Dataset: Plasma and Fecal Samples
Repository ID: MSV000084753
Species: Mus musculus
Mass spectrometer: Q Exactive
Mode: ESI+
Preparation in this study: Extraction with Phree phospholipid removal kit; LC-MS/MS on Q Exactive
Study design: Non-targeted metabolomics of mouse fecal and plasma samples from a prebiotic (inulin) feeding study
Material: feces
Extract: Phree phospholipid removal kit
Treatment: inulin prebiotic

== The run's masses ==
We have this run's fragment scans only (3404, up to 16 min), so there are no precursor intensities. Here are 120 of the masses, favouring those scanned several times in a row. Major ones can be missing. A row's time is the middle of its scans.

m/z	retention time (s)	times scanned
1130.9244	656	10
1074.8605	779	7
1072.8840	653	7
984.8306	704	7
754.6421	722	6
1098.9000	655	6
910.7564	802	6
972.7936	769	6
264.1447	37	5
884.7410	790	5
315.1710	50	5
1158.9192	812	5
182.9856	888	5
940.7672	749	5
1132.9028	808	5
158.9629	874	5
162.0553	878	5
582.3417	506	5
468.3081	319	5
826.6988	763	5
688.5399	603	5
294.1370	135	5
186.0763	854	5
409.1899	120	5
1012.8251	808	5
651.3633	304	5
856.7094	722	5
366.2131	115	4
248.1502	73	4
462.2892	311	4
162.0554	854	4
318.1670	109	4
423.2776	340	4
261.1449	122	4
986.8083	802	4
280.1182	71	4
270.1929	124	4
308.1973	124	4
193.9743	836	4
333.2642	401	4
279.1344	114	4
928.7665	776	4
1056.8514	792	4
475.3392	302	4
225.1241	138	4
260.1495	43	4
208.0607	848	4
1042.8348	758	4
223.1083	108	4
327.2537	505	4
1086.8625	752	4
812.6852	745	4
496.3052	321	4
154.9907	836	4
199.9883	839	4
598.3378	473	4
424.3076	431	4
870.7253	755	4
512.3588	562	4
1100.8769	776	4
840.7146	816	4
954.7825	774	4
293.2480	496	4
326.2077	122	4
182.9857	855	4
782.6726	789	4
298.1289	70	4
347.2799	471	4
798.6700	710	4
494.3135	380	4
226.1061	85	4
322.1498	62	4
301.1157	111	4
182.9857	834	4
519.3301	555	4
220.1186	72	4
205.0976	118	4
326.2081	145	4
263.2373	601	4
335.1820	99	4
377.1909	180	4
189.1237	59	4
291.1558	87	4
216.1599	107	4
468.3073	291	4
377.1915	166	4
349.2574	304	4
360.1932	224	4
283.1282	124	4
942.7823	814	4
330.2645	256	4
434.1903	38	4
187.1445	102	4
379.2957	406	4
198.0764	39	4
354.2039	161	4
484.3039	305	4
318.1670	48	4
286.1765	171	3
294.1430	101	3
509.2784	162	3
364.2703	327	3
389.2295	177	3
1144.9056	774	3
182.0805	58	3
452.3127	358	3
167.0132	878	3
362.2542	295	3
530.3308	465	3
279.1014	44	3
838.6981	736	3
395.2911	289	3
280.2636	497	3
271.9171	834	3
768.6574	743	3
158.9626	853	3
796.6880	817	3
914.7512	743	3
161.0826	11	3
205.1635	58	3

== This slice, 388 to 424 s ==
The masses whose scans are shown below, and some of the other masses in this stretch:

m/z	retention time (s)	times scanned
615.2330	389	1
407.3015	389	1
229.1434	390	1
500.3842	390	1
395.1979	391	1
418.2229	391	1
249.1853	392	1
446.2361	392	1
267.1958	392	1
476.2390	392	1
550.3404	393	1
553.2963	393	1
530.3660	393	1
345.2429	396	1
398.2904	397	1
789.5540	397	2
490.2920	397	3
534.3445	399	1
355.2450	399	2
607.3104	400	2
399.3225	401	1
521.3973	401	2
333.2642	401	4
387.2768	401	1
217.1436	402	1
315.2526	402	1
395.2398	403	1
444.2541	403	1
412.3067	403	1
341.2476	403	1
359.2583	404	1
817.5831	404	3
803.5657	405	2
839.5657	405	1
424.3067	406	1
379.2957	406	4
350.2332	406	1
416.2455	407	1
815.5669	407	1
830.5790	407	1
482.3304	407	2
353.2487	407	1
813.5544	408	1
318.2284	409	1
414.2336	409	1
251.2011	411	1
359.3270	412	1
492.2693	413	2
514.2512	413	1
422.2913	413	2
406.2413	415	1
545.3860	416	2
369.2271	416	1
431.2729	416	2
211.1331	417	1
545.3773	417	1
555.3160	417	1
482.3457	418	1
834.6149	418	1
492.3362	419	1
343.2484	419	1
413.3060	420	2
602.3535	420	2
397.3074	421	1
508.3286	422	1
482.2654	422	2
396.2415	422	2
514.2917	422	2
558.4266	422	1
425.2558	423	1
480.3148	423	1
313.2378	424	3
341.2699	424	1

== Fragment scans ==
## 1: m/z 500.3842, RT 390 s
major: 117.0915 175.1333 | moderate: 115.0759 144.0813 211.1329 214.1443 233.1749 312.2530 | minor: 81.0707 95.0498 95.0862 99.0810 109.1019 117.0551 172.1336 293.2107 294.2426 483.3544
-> Tentative formulas, best first: C30H50N3O3+, score 0.62. If C30H50N3O3+: assigned product ions: 312.2530 C18H34NO3+, 294.2426 C18H32NO2+, 214.1443 C11H20NO3+, 211.1329 C12H19O3+, 175.1333 C9H19O3+, 172.1336 C9H18NO2+, 144.0813 C10H10N+, 117.0915 C6H13O2+, 117.0551 C5H9O3+, 115.0759 C6H11O2+, 109.1019 C8H13+, 99.0810 C6H11O+, 95.0862 C7H11+, 95.0498 C6H7O+, 81.0707 C6H9+. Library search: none.

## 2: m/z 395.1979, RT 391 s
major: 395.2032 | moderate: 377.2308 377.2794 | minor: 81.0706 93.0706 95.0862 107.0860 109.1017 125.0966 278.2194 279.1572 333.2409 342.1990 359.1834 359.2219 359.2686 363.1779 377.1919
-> Precursor loses HCl to 359.2219. Fragments with one fitting formula: 125.0966 C8H13O+, 109.1017 C8H13+, 107.0860 C8H11+, 95.0862 C7H11+, 93.0706 C7H9+, 81.0706 C6H9+. No formula scored well. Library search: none.

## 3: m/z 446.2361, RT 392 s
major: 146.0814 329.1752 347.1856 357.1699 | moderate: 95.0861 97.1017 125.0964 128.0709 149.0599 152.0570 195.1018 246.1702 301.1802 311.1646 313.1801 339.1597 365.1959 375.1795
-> Fragments with one fitting formula: 146.0814 C6H12NO3+, 128.0709 C6H10NO2+, 125.0964 C8H13O+, 97.1017 C7H13+, 95.0861 C7H11+. No formula scored well. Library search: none.

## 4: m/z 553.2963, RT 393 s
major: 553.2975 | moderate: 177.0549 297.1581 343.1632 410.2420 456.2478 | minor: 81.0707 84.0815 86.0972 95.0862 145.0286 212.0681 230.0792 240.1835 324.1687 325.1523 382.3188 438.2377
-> Fragments with one fitting formula: 95.0862 C7H11+, 86.0972 C5H12N+, 84.0815 C5H10N+, 81.0707 C6H9+. Commonly read as 86.0972 (leucine or isoleucine immonium), though other structures fit. No formula scored well. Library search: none.

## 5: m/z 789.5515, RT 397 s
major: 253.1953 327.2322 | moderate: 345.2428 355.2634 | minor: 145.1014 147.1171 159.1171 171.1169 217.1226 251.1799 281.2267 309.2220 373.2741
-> Tentative composition C46H77O10+. A better scan would help confirm this. Estimated probability 0.60.
Peak assignments:
m/z 159.1171 C12H15+
m/z 253.1953 C19H25+
m/z 309.2220 C22H29O+
m/z 327.2322 C22H31O2+
m/z 345.2428 C22H33O3+
m/z 355.2634 C24H35O2+
m/z 373.2741 C24H37O3+

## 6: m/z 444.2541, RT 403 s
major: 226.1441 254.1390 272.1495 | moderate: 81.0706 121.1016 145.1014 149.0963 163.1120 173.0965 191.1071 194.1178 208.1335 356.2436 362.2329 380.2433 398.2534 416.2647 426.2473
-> Fragments with one fitting formula: 145.1014 C11H13+, 121.1016 C9H13+, 81.0706 C6H9+. Tentative formulas, best first: C21H38N3O5S+, score 0.23. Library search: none.

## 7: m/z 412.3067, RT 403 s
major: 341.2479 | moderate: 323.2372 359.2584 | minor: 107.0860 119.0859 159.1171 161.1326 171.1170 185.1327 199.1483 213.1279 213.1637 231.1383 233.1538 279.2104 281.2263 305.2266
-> [M+NH4]+ of C23H38O5; best candidate, uncertain: Norcholic acid, CC(CC(=O)O)C1CCC2C3C(O)CC4CC(O)CCC4(C)C3CC(O)C12C. Estimated probability 0.53.
Peak assignments:
m/z 159.1171 C12H15+
m/z 171.1170 C13H15+
m/z 213.1279 C15H17O+
m/z 213.1637 C16H21+
m/z 281.2263 C21H29+
m/z 323.2372 C23H31O+
m/z 341.2479 C23H33O2+
m/z 359.2584 C23H35O3+ loss of 2 H2O + NH3
Ranked candidates for C23H38O5 [M+NH4]+:
Norcholic acid, CC(CC(=O)O)C1CCC2C3C(O)CC4CC(O)CCC4(C)C3CC(O)C12C: 53%
CC(CCC(=O)O)C1CCC2C1C(O)CC1C2C(O)CC2CC(O)CCC21C: 8%
CC(CCC(=O)O)C1CCC2C3C(O)CC4CC(O)CCC4C3CC(O)C12C: 5%
Noravicholic acid, CC(CC(=O)O)C1C(O)CC2C3C(O)CC4CC(O)CCC4(C)C3CCC21C: 4%
CC(CCC(=O)O)C1C(O)CC2C1CCC1C2C(O)CC2CC(O)CCC21C: 4%
something else: 26%

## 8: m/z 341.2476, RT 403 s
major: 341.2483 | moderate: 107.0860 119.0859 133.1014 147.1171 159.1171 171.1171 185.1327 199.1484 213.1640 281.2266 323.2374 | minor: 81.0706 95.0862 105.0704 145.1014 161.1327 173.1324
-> Ion formula C23H33O2+; adduct and structure open. Estimated probability 1.00.
Peak assignments:
m/z 81.0706 C6H9+
m/z 95.0862 C7H11+
m/z 105.0704 C8H9+
m/z 107.0860 C8H11+
m/z 119.0859 C9H11+
m/z 133.1014 C10H13+
m/z 145.1014 C11H13+ loss of C12H20O2
m/z 147.1171 C11H15+ loss of C12H18O2
m/z 159.1171 C12H15+ loss of C11H18O2
m/z 161.1327 C12H17+ loss of C11H16O2
m/z 171.1171 C13H15+ loss of C10H18O2
m/z 173.1324 C13H17+ loss of C10H16O2
m/z 185.1327 C14H17+ loss of C9H16O2
m/z 199.1484 C15H19+ loss of C8H14O2
m/z 213.1640 C16H21+ loss of C7H12O2
m/z 281.2266 C21H29+ loss of C2H4O2
m/z 323.2374 C23H31O+ loss of H2O
m/z 341.2483 precursor

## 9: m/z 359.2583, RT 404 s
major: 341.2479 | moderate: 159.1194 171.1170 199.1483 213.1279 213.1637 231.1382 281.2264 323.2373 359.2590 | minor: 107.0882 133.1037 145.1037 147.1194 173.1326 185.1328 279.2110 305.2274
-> Appears at about the same time as scan 7, and together they fit one molecule, C23H38O5, as [M+NH4]+ there and [M+H-2H2O]+ here. So this ion is probably C23H35O3+.
Peak assignments:
m/z 171.1170 C13H15+ loss of C10H20O3
m/z 173.1326 C13H17+ loss of C10H18O3
m/z 185.1328 C14H17+ loss of C9H18O3
m/z 199.1483 C15H19+ loss of C8H16O3
m/z 213.1279 C15H17O+ loss of C8H18O2
m/z 213.1637 C16H21+ loss of C7H14O3
m/z 231.1382 C15H19O2+ loss of C8H16O
m/z 279.2110 C21H27+
m/z 281.2264 C21H29+ loss of C2H6O3
m/z 305.2274 C23H29+ loss of 3 H2O
m/z 323.2373 C23H31O+ loss of 2 H2O
m/z 341.2479 C23H33O2+ loss of H2O
m/z 359.2590 precursor

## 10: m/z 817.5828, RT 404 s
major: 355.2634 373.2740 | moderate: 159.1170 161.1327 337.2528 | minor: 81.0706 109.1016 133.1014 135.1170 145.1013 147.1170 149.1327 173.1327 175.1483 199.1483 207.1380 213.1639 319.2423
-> Ion formula C48H81O10+; adduct and structure open. Estimated probability 1.00. Class: Steroids and steroid derivatives.
Peak assignments:
m/z 109.1016 C8H13+
m/z 135.1170 C10H15+
m/z 147.1170 C11H15+
m/z 159.1170 C12H15+
m/z 161.1327 C12H17+
m/z 173.1327 C13H17+
m/z 213.1639 C16H21+
m/z 319.2423 C24H31+
m/z 337.2528 C24H33O+
m/z 355.2634 C24H35O2+
m/z 373.2740 C24H37O3+

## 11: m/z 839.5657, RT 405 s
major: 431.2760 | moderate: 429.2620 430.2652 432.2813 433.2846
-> Ion formula C48H80NaO10+; adduct and structure open. Estimated probability 1.00.
Peak assignments:
m/z 429.2620 C24H38NaO5+

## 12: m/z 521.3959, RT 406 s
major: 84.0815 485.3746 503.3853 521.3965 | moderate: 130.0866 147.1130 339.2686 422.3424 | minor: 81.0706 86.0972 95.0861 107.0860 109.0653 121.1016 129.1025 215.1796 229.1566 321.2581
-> Ion C30H53N2O5+, likely [M+H]+ of C30H52N2O5; structure open. Estimated probability 0.95.
Peak assignments:
m/z 81.0706 C6H9+
m/z 84.0815 C5H10N+
m/z 109.0653 C7H9O+
m/z 129.1025 C6H13N2O+
m/z 130.0866 C6H12NO2+
m/z 147.1130 C6H15N2O2+
m/z 215.1796 C16H23+
m/z 422.3424 C29H44NO+
m/z 485.3746 C30H49N2O3+ loss of 2 H2O
m/z 503.3853 C30H51N2O4+ loss of H2O
m/z 521.3965 precursor

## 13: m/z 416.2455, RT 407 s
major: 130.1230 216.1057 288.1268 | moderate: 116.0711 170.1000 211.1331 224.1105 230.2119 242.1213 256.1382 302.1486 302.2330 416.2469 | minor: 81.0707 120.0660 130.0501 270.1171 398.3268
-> Fragments with one fitting formula: 130.1230 C7H16NO+, 130.0501 C5H8NO3+, 120.0660 C4H10NO3+, 116.0711 C5H10NO2+, 81.0707 C6H9+. Tentative formulas, best first: C21H38NO5S+, score 0.32. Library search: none.

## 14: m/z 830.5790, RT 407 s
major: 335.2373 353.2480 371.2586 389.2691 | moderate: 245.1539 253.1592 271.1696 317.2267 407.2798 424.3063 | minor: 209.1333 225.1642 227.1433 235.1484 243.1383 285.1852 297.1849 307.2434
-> [2M+NH4]+ of C24H38O5; probably 3-Dehydrocholic acid, CC(CCC(=O)O)C1CCC2C3C(O)CC4CC(=O)CCC4(C)C3CC(O)C12C or a near isomer. Another ion of the same compound would help confirm this. Estimated probability 0.79.
Peak assignments:
m/z 235.1484 C18H19+
m/z 243.1383 C16H19O2+
m/z 245.1539 C16H21O2+
m/z 253.1592 C18H21O+
m/z 271.1696 C18H23O2+
m/z 307.2434 C23H31+
m/z 317.2267 C24H29+
m/z 335.2373 C24H31O+
m/z 353.2480 C24H33O2+
m/z 371.2586 C24H35O3+
m/z 389.2691 C24H37O4+
m/z 407.2798 C24H39O5+
m/z 424.3063 C24H42NO5+

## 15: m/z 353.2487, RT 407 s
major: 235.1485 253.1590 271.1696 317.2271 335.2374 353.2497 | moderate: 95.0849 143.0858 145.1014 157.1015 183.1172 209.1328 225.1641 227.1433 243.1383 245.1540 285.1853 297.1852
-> Ion formula C24H33O2+; adduct and structure open. May be an in-source fragment. Estimated probability 0.99.
Peak assignments:
m/z 95.0849 C7H11+
m/z 143.0858 C11H11+
m/z 145.1014 C11H13+
m/z 157.1015 C12H13+ loss of C12H20O2
m/z 183.1172 C14H15+ loss of C10H18O2
m/z 209.1328 C16H17+ loss of C8H16O2
m/z 225.1641 C17H21+ loss of C7H12O2
m/z 227.1433 C16H19O+ loss of C8H14O
m/z 235.1485 C18H19+ loss of C6H14O2
m/z 243.1383 C16H19O2+ loss of C8H14
m/z 245.1540 C16H21O2+ loss of C8H12
m/z 253.1590 C18H21O+ loss of C6H12O
m/z 271.1696 C18H23O2+ loss of C6H10
m/z 285.1853 C19H25O2+ loss of C5H8
m/z 297.1852 C20H25O2+ loss of C4H8
m/z 317.2271 C24H29+ loss of 2 H2O
m/z 335.2374 C24H31O+ loss of H2O
m/z 353.2497 precursor

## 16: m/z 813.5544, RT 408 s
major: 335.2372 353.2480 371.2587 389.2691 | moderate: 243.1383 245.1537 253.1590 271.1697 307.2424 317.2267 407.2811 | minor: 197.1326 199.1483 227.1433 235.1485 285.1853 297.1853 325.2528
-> Elutes with scan 14, and together they fit one molecule, C24H38O5, as [2M+NH4]+ there and [2M+H]+ here. The ion is then C48H77O10+.
Peak assignments:
m/z 227.1433 C16H19O+
m/z 235.1485 C18H19+
m/z 243.1383 C16H19O2+
m/z 245.1537 C16H21O2+
m/z 253.1590 C18H21O+
m/z 271.1697 C18H23O2+
m/z 285.1853 C19H25O2+
m/z 297.1853 C20H25O2+
m/z 307.2424 C23H31+
m/z 317.2267 C24H29+
m/z 335.2372 C24H31O+
m/z 353.2480 C24H33O2+
m/z 371.2587 C24H35O3+
m/z 389.2691 C24H37O4+
m/z 407.2811 C24H39O5+

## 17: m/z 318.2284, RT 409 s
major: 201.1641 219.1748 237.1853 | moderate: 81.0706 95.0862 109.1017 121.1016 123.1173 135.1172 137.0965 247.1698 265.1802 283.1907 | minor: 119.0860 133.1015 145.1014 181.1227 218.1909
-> Ion C16H32NO5+, likely [M+NH4]+ of C16H28O5; structure open. Estimated probability 0.98.
Peak assignments:
m/z 81.0706 C6H9+
m/z 95.0862 C7H11+
m/z 109.1017 C8H13+
m/z 119.0860 C9H11+
m/z 121.1016 C9H13+
m/z 123.1173 C9H15+ loss of C7H17NO5
m/z 133.1015 C10H13+
m/z 135.1172 C10H15+
m/z 137.0965 C9H13O+
m/z 145.1014 C11H13+
m/z 201.1641 C15H21+
m/z 218.1909 C15H24N+
m/z 219.1748 C15H23O+
m/z 237.1853 C15H25O2+
m/z 247.1698 C16H23O2+
m/z 265.1802 C16H25O3+ loss of 2 H2O + NH3
m/z 283.1907 C16H27O4+ loss of H2O + NH3

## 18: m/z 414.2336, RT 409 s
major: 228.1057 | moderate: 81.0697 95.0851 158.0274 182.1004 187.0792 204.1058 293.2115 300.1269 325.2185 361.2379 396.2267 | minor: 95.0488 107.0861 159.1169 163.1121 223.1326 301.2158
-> Fragments with one fitting formula: 159.1169 C12H15+, 107.0861 C8H11+, 95.0851 C7H11+, 81.0697 C6H9+. Tentative formulas, best first: C21H36NO5S+, score 0.25. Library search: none.

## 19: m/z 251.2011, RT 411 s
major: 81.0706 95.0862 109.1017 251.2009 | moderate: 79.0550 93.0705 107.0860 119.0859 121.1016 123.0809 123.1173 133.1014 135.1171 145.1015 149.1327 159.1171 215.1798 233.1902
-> Ion formula C16H27O2+; adduct and structure open. Estimated probability 1.00.
Peak assignments:
m/z 79.0550 C6H7+ loss of C10H20O2
m/z 81.0706 C6H9+ loss of C10H18O2
m/z 93.0705 C7H9+ loss of C9H18O2
m/z 95.0862 C7H11+ loss of C9H16O2
m/z 107.0860 C8H11+ loss of C8H16O2
m/z 109.1017 C8H13+ loss of C8H14O2
m/z 119.0859 C9H11+ loss of C7H16O2
m/z 121.1016 C9H13+ loss of C7H14O2
m/z 123.0809 C8H11O+ loss of C8H16O
m/z 123.1173 C9H15+ loss of C7H12O2
m/z 133.1014 C10H13+ loss of C6H14O2
m/z 135.1171 C10H15+ loss of C6H12O2
m/z 149.1327 C11H17+ loss of C5H10O2
m/z 215.1798 C16H23+ loss of 2 H2O
m/z 233.1902 C16H25O+ loss of H2O
m/z 251.2009 precursor

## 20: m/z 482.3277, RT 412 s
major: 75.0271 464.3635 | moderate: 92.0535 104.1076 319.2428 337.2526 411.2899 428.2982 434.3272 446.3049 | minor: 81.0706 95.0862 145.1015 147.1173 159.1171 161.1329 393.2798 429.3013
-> Tentative composition C27H48NO4S+. A better scan would help confirm this. Estimated probability 0.69.
Peak assignments:
m/z 75.0271 C3H7S+
m/z 81.0706 C6H9+
m/z 92.0535 C3H10NS+
m/z 95.0862 C7H11+
m/z 104.1076 C5H14NO+
m/z 145.1015 C11H13+
m/z 147.1173 C11H15+
m/z 159.1171 C12H15+
m/z 161.1329 C12H17+
m/z 319.2428 C24H31+
m/z 337.2526 C24H33O+
m/z 428.2982 C27H42NOS+ loss of 3 H2O
m/z 434.3272 C26H44NO4+ loss of CH4S
Ranked candidates for C27H47NO4S [M+H]+:
CSCCNC(=O)CCC(C)C1CCC2C3C(O)CC4CC(O)CCC4(C)C3CC(O)C12C: 28%
CSCCNC(=O)CCC(C)C1CCC2C3C(O)C(O)C4CC(O)CCC4(C)C3CCC12C: 9%
something else: 63%

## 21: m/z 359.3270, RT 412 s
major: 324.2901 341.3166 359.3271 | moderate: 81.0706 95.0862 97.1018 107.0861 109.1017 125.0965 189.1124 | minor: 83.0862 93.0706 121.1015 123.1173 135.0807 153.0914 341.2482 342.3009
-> Ion C20H43N2O3+, likely [M+H]+ of C20H42N2O3; structure open. Estimated probability 0.85.
Peak assignments:
m/z 81.0706 C6H9+
m/z 83.0862 C6H11+
m/z 93.0706 C7H9+
m/z 95.0862 C7H11+
m/z 97.1018 C7H13+
m/z 107.0861 C8H11+
m/z 109.1017 C8H13+
m/z 121.1015 C9H13+
m/z 123.1173 C9H15+
m/z 125.0965 C8H13O+
m/z 135.0807 C9H11O+
m/z 153.0914 C9H13O2+
m/z 324.2901 C20H38NO2+ loss of H2O + NH3
m/z 341.3166 C20H41N2O2+ loss of H2O
m/z 342.3009 C20H40NO3+ loss of NH3
m/z 359.3271 precursor
Ranked candidates for C20H42N2O3 [M+H]+:
NCCCCNC(=O)CCCCCCCCC(O)CCCCCCO (in silico): 8%
NCCCCNC(=O)CCCCCCCC(O)CCCCCCCO (in silico): 7%
something else: 85%

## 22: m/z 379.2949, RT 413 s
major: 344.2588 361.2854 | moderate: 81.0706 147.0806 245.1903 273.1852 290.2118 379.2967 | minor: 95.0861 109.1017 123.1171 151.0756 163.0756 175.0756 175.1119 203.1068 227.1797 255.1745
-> Ion C22H39N2O3+, likely [M+H]+ of C22H38N2O3; structure open. Estimated probability 0.91.
Peak assignments:
m/z 81.0706 C6H9+
m/z 95.0861 C7H11+
m/z 109.1017 C8H13+
m/z 123.1171 C9H15+
m/z 147.0806 C10H11O+
m/z 151.0756 C9H11O2+
m/z 163.0756 C10H11O2+
m/z 175.0756 C11H11O2+
m/z 175.1119 C12H15O+
m/z 203.1068 C13H15O2+
m/z 245.1903 C17H25O+ loss of C5H14N2O2
m/z 290.2118 C18H28NO2+ loss of C4H11NO
m/z 344.2588 C22H34NO2+ loss of H2O + NH3
m/z 361.2854 C22H37N2O2+ loss of H2O
m/z 379.2967 precursor

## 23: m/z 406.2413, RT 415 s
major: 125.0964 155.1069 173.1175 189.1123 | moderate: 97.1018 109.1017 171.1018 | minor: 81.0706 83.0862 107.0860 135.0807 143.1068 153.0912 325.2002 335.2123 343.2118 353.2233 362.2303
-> Ion C19H36NO8+, likely [M+NH4]+ of C19H32O8; structure open. Estimated probability 0.96.
Peak assignments:
m/z 83.0862 C6H11+
m/z 97.1018 C7H13+
m/z 107.0860 C8H11+
m/z 109.1017 C8H13+
m/z 125.0964 C8H13O+
m/z 153.0912 C9H13O2+
m/z 155.1069 C9H15O2+
m/z 171.1018 C9H15O3+
m/z 173.1175 C9H17O3+
m/z 189.1123 C9H17O4+
m/z 325.2002 C18H29O5+
Ranked candidates for C19H32O8 [M+NH4]+:
9-(8-carboxyoctanoyloxymethoxy)-9-oxononanoic acid, O=C(O)CCCCCCCC(=O)OCOC(=O)CCCCCCCC(=O)O: 20%
O=C(O)CCCCCCCC(=O)OC(CCCCCCCC(=O)O)C(=O)O (in silico): 3%
something else: 77%

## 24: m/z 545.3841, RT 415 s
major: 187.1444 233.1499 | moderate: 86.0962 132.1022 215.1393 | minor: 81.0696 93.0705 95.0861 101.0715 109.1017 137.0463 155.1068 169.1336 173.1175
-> Ion formula C28H53N2O8+; adduct and structure open. Estimated probability 0.95.
Peak assignments:
m/z 81.0696 C6H9+
m/z 86.0962 C5H12N+
m/z 109.1017 C8H13+
m/z 132.1022 C6H14NO2+
m/z 173.1175 C9H17O3+
m/z 187.1444 C9H19N2O2+
m/z 215.1393 C10H19N2O3+
m/z 233.1499 C10H21N2O4+

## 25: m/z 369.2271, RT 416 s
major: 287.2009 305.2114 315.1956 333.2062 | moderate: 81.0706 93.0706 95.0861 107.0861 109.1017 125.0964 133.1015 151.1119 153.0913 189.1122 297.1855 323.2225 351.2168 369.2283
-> Ion formula C20H33O6+; adduct and structure open. Estimated probability 0.99.
Peak assignments:
m/z 81.0706 C6H9+
m/z 93.0706 C7H9+
m/z 95.0861 C7H11+
m/z 107.0861 C8H11+
m/z 109.1017 C8H13+
m/z 125.0964 C8H13O+
m/z 133.1015 C10H13+
m/z 151.1119 C10H15O+
m/z 153.0913 C9H13O2+
m/z 189.1122 C9H17O4+ loss of C11H16O2
m/z 287.2009 C19H27O2+
m/z 297.1855 C20H25O2+
m/z 305.2114 C19H29O3+ loss of CH2O2 + H2O
m/z 315.1956 C20H27O3+ loss of 3 H2O
m/z 323.2225 C19H31O4+ loss of CH2O2
m/z 333.2062 C20H29O4+ loss of 2 H2O
m/z 351.2168 C20H31O5+ loss of H2O
m/z 369.2283 precursor

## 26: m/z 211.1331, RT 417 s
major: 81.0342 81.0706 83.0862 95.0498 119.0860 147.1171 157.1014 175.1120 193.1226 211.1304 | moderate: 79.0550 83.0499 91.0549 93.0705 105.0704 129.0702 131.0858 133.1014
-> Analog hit: Brassylic acid | O=C(O)CCCCCCCCCCCC(=O)O | [M+H-H2O]+ | delta -16.0313 | -CH4. That gives C12H19O3+. The formula is firmer than the structure.
Peak assignments:
m/z 79.0550 C6H7+ loss of C6H12O3
m/z 81.0342 C5H5O+ loss of C7H14O2
m/z 81.0706 C6H9+ loss of C6H10O3
m/z 83.0499 C5H7O+ loss of C7H12O2
m/z 83.0862 C6H11+ loss of C6H8O3
m/z 91.0549 C7H7+ loss of C5H12O3
m/z 93.0705 C7H9+ loss of C5H10O3
m/z 95.0498 C6H7O+ loss of C6H12O2
m/z 105.0704 C8H9+ loss of C4H10O3
m/z 119.0860 C9H11+ loss of C3H8O3
m/z 129.0702 C10H9+
m/z 131.0858 C10H11+
m/z 133.1014 C10H13+ loss of C2H6O3
m/z 147.1171 C11H15+ loss of CH2O2 + H2O
m/z 157.1014 C12H13+ loss of 3 H2O
m/z 175.1120 C12H15O+ loss of 2 H2O
m/z 193.1226 C12H17O2+ loss of H2O

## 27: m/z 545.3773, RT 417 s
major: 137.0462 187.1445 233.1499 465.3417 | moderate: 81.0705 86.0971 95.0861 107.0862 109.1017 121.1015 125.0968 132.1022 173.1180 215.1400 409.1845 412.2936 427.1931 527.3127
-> Ion C28H53N2O8+, likely [M+H]+ of C28H52N2O8; structure open. A better scan would help confirm this. Estimated probability 0.78.
Peak assignments:
m/z 81.0705 C6H9+
m/z 86.0971 C5H12N+
m/z 95.0861 C7H11+
m/z 107.0862 C8H11+
m/z 109.1017 C8H13+
m/z 121.1015 C9H13+
m/z 125.0968 C8H13O+
m/z 132.1022 C6H14NO2+
m/z 173.1180 C9H17O3+
m/z 187.1445 C9H19N2O2+
m/z 215.1400 C10H19N2O3+
m/z 233.1499 C10H21N2O4+
m/z 465.3417 C24H49O8+ loss of C4H4N2

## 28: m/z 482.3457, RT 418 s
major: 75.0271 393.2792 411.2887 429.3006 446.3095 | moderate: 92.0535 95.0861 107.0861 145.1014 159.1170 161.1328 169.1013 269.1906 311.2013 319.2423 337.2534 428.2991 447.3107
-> Ion C27H48NO6+, likely [M+NH4]+ of C27H44O6; structure open. A better scan would help confirm this. Estimated probability 0.88.
Peak assignments:
m/z 95.0861 C7H11+
m/z 107.0861 C8H11+
m/z 145.1014 C11H13+
m/z 159.1170 C12H15+
m/z 161.1328 C12H17+
m/z 169.1013 C13H13+
m/z 319.2423 C24H31+
m/z 337.2534 C24H33O+
m/z 393.2792 C27H37O2+
m/z 411.2887 C27H39O3+
m/z 429.3006 C27H41O4+ loss of 2 H2O + NH3

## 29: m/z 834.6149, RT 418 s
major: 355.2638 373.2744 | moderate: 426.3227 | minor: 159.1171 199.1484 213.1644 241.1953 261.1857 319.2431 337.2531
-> Ion formula C48H84NO10+; adduct and structure open. Estimated probability 0.95.
Peak assignments:
m/z 337.2531 C24H33O+
m/z 355.2638 C24H35O2+
m/z 373.2744 C24H37O3+
m/z 426.3227 C24H44NO5+

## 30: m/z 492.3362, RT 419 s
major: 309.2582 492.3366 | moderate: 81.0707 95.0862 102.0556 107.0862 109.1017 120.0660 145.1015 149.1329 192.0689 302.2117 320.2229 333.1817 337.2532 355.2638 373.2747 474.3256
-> Precursor loses H2O to 474.3256. Fragments with one fitting formula: 149.1329 C11H17+, 145.1015 C11H13+, 120.0660 C4H10NO3+, 109.1017 C8H13+, 107.0862 C8H11+, 102.0556 C4H8NO2+, 95.0862 C7H11+, 81.0707 C6H9+. No formula scored well. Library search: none.

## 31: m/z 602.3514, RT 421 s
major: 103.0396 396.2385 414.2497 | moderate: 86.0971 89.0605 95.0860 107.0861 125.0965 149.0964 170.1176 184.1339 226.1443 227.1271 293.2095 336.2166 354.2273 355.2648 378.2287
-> Tentative composition C30H52NO11+. Estimated probability 0.65.
Peak assignments:
m/z 86.0971 C5H12N+
m/z 89.0605 C4H9O2+
m/z 95.0860 C7H11+
m/z 103.0396 C4H7O3+
m/z 107.0861 C8H11+
m/z 125.0965 C8H13O+
m/z 149.0964 C10H13O+
m/z 170.1176 C9H16NO2+
m/z 184.1339 C10H18NO2+
m/z 226.1443 C12H20NO3+
m/z 336.2166 C19H30NO4+
m/z 354.2273 C19H32NO5+
m/z 378.2287 C21H32NO5+
m/z 396.2385 C21H34NO6+
m/z 414.2497 C21H36NO7+ loss of C9H16O4

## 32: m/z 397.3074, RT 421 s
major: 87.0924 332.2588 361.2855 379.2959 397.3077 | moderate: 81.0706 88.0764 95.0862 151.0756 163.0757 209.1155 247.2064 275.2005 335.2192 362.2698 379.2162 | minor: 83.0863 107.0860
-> Tentative composition C22H41N2O4+. Estimated probability 0.89.
Peak assignments:
m/z 81.0706 C6H9+
m/z 83.0863 C6H11+
m/z 87.0924 C4H11N2+
m/z 88.0764 C4H10NO+
m/z 95.0862 C7H11+
m/z 107.0860 C8H11+
m/z 151.0756 C9H11O2+
m/z 163.0757 C10H11O2+
m/z 247.2064 C17H27O+ loss of C5H14N2O3
m/z 332.2588 C21H34NO2+
m/z 361.2855 C22H37N2O2+ loss of 2 H2O
m/z 362.2698 C22H36NO3+ loss of H2O + NH3
m/z 379.2959 C22H39N2O3+ loss of H2O
m/z 397.3077 precursor

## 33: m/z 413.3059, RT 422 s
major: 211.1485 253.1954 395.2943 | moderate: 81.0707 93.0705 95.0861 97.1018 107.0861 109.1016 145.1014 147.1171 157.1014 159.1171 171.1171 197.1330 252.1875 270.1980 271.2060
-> Ion formula C27H41O3+; adduct and structure open. Estimated probability 1.00. Class: Steroids and steroid derivatives. May be an in-source fragment.
Peak assignments:
m/z 81.0707 C6H9+
m/z 93.0705 C7H9+
m/z 95.0861 C7H11+
m/z 97.1018 C7H13+
m/z 107.0861 C8H11+
m/z 109.1016 C8H13+
m/z 145.1014 C11H13+
m/z 147.1171 C11H15+
m/z 157.1014 C12H13+
m/z 159.1171 C12H15+
m/z 171.1171 C13H15+
m/z 197.1330 C15H17+
m/z 211.1485 C16H19+
m/z 252.1875 C19H24+•
m/z 253.1954 C19H25+ loss of C8H16O3
m/z 270.1980 C19H26O+•
m/z 271.2060 C19H27O+ loss of C8H14O2
m/z 395.2943 C27H39O2+ loss of H2O

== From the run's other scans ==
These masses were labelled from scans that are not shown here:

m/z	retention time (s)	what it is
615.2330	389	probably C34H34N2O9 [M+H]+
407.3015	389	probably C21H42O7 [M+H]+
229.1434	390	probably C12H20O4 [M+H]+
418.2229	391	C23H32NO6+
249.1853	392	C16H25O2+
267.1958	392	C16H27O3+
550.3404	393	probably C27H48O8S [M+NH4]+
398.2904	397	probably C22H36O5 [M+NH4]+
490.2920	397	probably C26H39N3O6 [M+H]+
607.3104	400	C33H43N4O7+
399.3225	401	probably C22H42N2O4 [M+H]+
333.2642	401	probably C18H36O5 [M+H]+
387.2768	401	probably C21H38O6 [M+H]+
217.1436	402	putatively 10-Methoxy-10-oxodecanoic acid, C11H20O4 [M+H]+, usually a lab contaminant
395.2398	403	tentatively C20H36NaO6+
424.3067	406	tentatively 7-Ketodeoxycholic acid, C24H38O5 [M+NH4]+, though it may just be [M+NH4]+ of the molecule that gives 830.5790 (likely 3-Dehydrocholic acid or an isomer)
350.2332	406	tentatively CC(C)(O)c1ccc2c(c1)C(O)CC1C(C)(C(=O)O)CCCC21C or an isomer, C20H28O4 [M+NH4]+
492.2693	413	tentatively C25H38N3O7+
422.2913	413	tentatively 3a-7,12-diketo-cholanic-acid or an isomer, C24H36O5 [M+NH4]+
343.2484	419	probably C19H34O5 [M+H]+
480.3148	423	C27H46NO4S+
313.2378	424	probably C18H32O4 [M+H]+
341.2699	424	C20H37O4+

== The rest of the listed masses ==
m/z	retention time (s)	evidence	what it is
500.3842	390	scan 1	no label
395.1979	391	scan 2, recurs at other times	no label (perhaps background, or a peak's tail)
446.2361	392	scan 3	no label
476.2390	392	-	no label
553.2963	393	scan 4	no label
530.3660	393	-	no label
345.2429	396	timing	probably [M+H-2H2O]+ of the molecule that gives 398.2904 (C22H36O5)
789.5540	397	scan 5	tentatively C46H77O10+
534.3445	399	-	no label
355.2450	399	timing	probably [M+Na]+ of the molecule that gives 333.2642 (C18H36O5)
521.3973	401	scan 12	probably C30H52N2O5 [M+H]+
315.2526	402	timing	probably [M+H-H2O]+ of the molecule that gives 333.2642 (C18H36O5)
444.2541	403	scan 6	no label
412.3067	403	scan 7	tentatively Norcholic acid, C23H38O5 [M+NH4]+
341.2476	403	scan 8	C23H33O2+
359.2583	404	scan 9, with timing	probably [M+H-2H2O]+ of the molecule that gives 412.3067 (tentatively Norcholic acid)
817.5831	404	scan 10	C48H81O10+
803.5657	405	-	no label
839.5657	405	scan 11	C48H80NaO10+
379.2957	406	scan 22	probably C22H38N2O3 [M+H]+
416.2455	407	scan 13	no label
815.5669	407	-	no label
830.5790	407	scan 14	likely 3-Dehydrocholic acid or an isomer, C24H38O5 [2M+NH4]+
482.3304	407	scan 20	tentatively C27H48NO4S+
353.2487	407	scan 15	C24H33O2+
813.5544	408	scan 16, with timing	probably [2M+H]+ of the molecule that gives 830.5790 (likely 3-Dehydrocholic acid or an isomer)
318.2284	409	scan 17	probably C16H28O5 [M+NH4]+
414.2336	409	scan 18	no label
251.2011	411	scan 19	C16H27O2+
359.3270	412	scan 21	probably C20H42N2O3 [M+H]+
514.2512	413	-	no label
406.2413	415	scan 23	probably C19H32O8 [M+NH4]+
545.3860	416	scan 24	C28H53N2O8+
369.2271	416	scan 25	C20H33O6+
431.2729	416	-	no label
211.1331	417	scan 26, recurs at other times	C12H19O3+ (perhaps background, or a peak's tail)
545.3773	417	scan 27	probably C28H52N2O8 [M+H]+
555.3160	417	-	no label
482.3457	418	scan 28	probably C27H44O6 [M+NH4]+
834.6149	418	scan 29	C48H84NO10+
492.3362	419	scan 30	no label
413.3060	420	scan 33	C27H41O3+
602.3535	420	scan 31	tentatively C30H52NO11+
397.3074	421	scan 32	tentatively C22H41N2O4+
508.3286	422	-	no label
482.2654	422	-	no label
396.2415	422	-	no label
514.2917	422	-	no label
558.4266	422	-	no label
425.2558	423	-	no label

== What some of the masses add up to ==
- At 397 s, 2 masses probably come from one molecule, C22H36O5: 398.2904 [M+NH4]+ and 345.2429 [M+H-2H2O]+.
- At 401 s, 3 masses probably come from one molecule, C18H36O5: 333.2642 [M+H]+, 355.2450 [M+Na]+ and 315.2526 [M+H-H2O]+.
- At 403 s, 2 masses probably come from one molecule, tentatively Norcholic acid (C23H38O5): 412.3067 [M+NH4]+ and 359.2583 [M+H-2H2O]+.
- At 407 s, 2 masses probably come from one molecule, likely 3-Dehydrocholic acid or an isomer (C24H38O5): 830.5790 [2M+NH4]+ and 813.5544 [2M+H]+.